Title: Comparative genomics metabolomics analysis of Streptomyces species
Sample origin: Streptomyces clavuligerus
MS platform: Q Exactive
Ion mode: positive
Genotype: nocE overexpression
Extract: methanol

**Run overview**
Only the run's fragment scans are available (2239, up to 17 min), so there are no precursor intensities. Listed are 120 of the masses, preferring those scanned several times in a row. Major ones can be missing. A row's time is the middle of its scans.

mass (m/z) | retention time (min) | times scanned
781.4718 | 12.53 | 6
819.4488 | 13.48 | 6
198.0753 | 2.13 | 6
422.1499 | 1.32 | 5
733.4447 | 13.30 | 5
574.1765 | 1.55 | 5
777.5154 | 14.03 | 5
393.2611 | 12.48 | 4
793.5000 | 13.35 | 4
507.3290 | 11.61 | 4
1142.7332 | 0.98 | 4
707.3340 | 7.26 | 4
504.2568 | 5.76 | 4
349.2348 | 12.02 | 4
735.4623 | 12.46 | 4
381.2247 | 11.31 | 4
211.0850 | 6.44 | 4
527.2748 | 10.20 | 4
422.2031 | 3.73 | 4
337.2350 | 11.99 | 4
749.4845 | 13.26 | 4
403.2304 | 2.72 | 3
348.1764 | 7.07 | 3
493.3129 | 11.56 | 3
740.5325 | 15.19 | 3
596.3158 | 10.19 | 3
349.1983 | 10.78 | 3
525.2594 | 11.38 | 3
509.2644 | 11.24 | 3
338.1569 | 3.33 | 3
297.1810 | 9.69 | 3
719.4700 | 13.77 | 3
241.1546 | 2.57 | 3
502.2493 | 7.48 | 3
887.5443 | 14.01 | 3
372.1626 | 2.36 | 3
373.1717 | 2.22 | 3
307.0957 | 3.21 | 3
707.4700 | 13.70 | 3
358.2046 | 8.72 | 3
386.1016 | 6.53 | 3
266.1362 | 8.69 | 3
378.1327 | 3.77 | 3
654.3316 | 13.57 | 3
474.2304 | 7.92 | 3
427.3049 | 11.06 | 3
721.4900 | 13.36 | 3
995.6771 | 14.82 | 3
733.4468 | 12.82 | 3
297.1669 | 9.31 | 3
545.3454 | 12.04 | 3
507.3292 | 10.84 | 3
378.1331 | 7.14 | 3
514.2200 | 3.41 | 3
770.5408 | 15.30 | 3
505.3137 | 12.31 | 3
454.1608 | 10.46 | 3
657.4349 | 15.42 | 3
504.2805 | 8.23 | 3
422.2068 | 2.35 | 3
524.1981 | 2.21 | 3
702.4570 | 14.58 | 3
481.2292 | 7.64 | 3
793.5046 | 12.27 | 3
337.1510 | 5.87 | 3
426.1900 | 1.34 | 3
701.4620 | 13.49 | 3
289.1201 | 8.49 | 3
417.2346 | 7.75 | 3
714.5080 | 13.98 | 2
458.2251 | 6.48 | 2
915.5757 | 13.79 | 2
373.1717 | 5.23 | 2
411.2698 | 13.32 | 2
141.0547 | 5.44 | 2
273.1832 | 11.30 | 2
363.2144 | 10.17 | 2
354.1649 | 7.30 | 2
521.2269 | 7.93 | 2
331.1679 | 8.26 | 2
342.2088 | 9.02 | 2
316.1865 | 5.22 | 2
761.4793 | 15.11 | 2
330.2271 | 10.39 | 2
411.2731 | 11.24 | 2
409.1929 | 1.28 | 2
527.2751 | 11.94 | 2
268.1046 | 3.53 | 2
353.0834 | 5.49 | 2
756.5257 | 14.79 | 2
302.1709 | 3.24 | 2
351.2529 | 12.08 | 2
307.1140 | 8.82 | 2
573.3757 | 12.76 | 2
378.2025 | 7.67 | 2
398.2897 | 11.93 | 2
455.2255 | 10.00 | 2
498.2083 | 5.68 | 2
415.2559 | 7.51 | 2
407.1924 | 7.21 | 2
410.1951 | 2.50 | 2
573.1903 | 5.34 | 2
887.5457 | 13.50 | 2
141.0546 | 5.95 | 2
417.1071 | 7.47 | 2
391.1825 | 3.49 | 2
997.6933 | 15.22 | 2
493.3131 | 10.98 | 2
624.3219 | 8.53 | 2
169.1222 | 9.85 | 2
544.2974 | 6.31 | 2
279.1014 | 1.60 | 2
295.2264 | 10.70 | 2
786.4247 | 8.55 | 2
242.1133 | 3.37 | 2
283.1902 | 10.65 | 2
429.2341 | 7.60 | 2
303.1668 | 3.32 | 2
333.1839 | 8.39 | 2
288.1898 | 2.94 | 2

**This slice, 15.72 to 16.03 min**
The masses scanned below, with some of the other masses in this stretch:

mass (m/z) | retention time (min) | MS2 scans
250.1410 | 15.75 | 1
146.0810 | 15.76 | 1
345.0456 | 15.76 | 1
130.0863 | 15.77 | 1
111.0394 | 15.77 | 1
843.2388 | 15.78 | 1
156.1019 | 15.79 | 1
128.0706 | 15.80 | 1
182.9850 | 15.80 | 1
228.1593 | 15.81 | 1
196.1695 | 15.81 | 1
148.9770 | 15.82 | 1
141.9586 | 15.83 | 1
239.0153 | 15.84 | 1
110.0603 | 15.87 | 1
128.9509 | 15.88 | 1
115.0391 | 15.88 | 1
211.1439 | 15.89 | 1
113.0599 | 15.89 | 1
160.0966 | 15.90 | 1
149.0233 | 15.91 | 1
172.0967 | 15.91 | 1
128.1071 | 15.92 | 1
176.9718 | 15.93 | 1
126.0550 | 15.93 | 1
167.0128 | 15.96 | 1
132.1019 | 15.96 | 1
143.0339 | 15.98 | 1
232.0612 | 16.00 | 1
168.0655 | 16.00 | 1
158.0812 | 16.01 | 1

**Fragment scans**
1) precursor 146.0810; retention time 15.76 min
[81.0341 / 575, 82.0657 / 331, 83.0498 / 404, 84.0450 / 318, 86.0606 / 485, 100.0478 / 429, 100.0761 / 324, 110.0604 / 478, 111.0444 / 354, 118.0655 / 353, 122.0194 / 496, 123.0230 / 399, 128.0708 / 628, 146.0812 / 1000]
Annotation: Composition C6H12NO3+; not identified further.
Fragment ions: 81.0341 C5H5O+; 82.0657 C5H8N+; 83.0498 C5H7O+; 84.0450 C4H6NO+; 86.0606 C4H8NO+; 100.0761 C5H10NO+; 110.0604 C6H8NO+; 111.0444 C6H7O2+; 128.0708 C6H10NO2+; 146.0812 C6H12NO3+ (precursor)

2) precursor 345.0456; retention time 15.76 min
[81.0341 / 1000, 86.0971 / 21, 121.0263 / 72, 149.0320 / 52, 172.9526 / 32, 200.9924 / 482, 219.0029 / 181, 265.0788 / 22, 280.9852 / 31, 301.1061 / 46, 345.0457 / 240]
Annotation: Thymidine 5'-monophosphate, C10H15N2O8P, [M+Na]+, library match (level 2). SMILES C1(n2cc(C)c(=O)[nH]c2=O)CC(O)C(COP(=O)(O)O)O1.
Fragment ions: 81.0341 C5H5O+; 121.0263 C5H6NaO2+; 149.0320 C5H6N2NaO2+; 200.9924 C5H7NaO5P+; 219.0029 C5H9NaO6P+; 345.0457 C10H15N2NaO8P+ (precursor)

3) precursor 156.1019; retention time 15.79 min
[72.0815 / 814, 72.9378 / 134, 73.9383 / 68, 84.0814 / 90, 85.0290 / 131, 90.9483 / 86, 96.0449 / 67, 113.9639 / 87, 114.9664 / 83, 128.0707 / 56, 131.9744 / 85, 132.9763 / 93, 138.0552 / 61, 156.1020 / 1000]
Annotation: Composition C8H14NO2+; not identified further.
Fragment ions: 72.0815 C4H10N+; 84.0814 C5H10N+; 85.0290 C4H5O2+; 96.0449 C5H6NO+; 128.0707 C6H10NO2+; 156.1020 C8H14NO2+ (precursor)

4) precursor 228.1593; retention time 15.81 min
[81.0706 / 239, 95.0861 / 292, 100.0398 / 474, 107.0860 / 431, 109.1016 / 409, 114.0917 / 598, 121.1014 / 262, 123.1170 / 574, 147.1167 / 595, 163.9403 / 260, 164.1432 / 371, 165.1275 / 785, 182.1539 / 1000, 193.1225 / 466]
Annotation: Composition C12H22NO3+; not identified further.
Fragment ions: 81.0706 C6H9+; 95.0861 C7H11+; 100.0398 C4H6NO2+; 107.0860 C8H11+; 109.1016 C8H13+; 114.0917 C6H12NO+; 121.1014 C9H13+; 123.1170 C9H15+; 147.1167 C11H15+; 164.1432 C11H18N+; 165.1275 C11H17O+; 182.1539 C11H20NO+; 193.1225 C12H17O2+

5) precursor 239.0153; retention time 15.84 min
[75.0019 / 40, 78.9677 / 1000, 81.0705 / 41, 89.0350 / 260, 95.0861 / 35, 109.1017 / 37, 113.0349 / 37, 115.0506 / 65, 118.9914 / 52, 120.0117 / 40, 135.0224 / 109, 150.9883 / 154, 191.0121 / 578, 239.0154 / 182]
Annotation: Level 4: C6H10N2O4S2 | [M+H]+.
Fragment ions: 78.9677 CH3S2+; 81.0705 C6H9+; 89.0350 C2H5N2O2+; 115.0506 C4H7N2O2+; 118.9914 C2H3N2O2S+; 135.0224 C3H7N2O2S+; 150.9883 C4H7O2S2+; 191.0121 C5H7N2O4S+; 239.0154 C6H11N2O4S2+ (precursor)

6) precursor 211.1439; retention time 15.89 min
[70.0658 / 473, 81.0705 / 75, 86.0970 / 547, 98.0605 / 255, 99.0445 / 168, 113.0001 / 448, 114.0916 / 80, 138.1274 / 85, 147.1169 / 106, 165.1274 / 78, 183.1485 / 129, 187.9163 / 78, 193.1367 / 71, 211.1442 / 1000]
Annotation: [M+H]+ of C11H18N2O2; a weak lead is Cyclo(proline-leucine), CC(C)CC1NC(=O)C2CCCN2C1=O or something close to it. Class: Carboxylic acids and derivatives.
Fragment ions: 70.0658 C4H8N+; 81.0705 C6H9+; 86.0970 C5H12N+; 98.0605 C5H8NO+; 99.0445 C5H7O2+; 114.0916 C6H12NO+; 138.1274 C9H16N+; 183.1485 C10H19N2O+; 211.1442 C11H19N2O2+ (precursor)

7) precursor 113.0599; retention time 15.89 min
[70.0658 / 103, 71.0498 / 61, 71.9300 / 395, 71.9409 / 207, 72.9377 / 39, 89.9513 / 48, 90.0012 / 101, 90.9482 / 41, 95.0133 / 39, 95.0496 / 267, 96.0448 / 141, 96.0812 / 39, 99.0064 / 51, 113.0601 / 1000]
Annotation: Mass differences fit H2O to 95.0496, C2H2O to 71.0498. Low-mass fragments fit 95.0496 C6H7O+.

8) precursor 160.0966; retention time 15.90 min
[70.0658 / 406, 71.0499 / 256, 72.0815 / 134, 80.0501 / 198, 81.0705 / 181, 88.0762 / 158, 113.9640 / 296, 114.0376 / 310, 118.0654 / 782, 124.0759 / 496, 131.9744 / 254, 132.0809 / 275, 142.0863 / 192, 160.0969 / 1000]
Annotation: C7H14NO3+; most likely C7H13NO3 as [M+H]+. No structure assigned.

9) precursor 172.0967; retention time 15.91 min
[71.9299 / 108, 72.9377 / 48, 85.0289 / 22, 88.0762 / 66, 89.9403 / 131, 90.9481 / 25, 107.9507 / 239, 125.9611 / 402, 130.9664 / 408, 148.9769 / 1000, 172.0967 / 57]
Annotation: Tentative composition C8H14NO3+. Another ion of the same compound would help confirm this. Much of the strong signal is not assigned to this ion.

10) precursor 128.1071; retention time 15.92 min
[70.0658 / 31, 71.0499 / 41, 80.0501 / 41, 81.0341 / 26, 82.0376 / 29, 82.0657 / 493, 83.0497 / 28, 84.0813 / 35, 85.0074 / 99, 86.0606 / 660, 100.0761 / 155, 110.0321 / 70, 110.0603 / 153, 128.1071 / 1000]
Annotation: Composition C7H14NO+; not identified further.
Fragment ions: 70.0658 C4H8N+; 71.0499 C4H7O+; 80.0501 C5H6N+; 82.0657 C5H8N+; 83.0497 C5H7O+; 84.0813 C5H10N+; 86.0606 C4H8NO+; 100.0761 C5H10NO+; 128.1071 C7H14NO+ (precursor)

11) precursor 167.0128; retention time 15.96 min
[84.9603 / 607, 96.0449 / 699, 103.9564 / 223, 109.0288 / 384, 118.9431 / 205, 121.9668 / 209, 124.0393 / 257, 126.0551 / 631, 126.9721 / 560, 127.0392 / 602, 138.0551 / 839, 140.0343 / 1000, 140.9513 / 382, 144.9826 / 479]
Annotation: Likely inorganic or metal-containing ion. A better scan would help confirm this.

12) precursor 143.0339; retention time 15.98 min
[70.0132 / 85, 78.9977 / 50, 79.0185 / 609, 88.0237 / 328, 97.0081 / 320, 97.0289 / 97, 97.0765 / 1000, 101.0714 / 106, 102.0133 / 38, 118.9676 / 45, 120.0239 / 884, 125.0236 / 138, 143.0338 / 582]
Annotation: C6H7O4+; most likely C6H6O4 as [M+H]+. No structure assigned. Much of the strong signal is not assigned to this ion.

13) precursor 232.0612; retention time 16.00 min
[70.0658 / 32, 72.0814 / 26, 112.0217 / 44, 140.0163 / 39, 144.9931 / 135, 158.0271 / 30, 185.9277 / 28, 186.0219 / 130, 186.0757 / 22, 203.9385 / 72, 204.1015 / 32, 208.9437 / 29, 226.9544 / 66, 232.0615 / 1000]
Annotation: Tentative composition C7H15NNaO4S+. Another ion of the same compound would help confirm this.

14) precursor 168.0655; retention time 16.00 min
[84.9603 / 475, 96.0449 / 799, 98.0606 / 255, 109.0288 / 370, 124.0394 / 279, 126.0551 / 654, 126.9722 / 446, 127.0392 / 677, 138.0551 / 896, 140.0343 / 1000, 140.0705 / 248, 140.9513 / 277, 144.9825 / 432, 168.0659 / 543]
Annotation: Composition C8H10NO3+; not identified further.
Fragment ions: 96.0449 C5H6NO+; 98.0606 C5H8NO+; 109.0288 C6H5O2+; 124.0394 C6H6NO2+; 126.0551 C6H8NO2+; 127.0392 C6H7O3+; 138.0551 C7H8NO2+; 140.0343 C6H6NO3+; 140.0705 C7H10NO2+; 168.0659 C8H10NO3+ (precursor)

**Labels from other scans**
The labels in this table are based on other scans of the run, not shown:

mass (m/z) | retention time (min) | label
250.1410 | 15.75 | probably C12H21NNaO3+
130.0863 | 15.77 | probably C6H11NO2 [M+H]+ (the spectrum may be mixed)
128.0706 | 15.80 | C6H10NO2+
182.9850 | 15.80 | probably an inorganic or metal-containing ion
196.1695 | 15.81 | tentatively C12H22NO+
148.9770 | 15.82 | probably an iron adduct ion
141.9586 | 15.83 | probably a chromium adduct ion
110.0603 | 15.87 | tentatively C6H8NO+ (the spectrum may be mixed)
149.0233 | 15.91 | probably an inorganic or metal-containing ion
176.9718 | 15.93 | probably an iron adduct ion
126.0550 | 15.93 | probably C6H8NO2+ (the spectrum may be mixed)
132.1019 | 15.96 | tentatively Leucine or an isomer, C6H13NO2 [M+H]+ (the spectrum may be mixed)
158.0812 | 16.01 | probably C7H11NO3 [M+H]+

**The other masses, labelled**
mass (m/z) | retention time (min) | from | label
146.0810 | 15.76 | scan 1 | C6H12NO3+
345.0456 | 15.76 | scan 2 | putatively Thymidine 5'-monophosphate, C10H15N2O8P [M+Na]+
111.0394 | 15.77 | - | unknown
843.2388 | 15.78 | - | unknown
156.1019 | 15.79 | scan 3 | C8H14NO2+
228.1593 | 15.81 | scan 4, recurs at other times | C12H22NO3+ (perhaps background, or a peak's tail)
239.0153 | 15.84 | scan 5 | probably C6H10N2O4S2 [M+H]+
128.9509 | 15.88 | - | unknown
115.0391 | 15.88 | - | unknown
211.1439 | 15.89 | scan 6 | tentatively Cyclo(proline-leucine) or an isomer, C11H18N2O2 [M+H]+
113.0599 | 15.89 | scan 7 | unknown
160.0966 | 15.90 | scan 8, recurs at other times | probably C7H13NO3 [M+H]+ (perhaps background, or a peak's tail)
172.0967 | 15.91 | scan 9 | tentatively C8H14NO3+ (the spectrum may be mixed)
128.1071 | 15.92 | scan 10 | C7H14NO+
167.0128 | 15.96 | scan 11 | probably an inorganic or metal-containing ion
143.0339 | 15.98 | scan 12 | probably C6H6O4 [M+H]+ (the spectrum may be mixed)
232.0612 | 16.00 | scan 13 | tentatively C7H15NNaO4S+
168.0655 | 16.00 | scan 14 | C8H10NO3+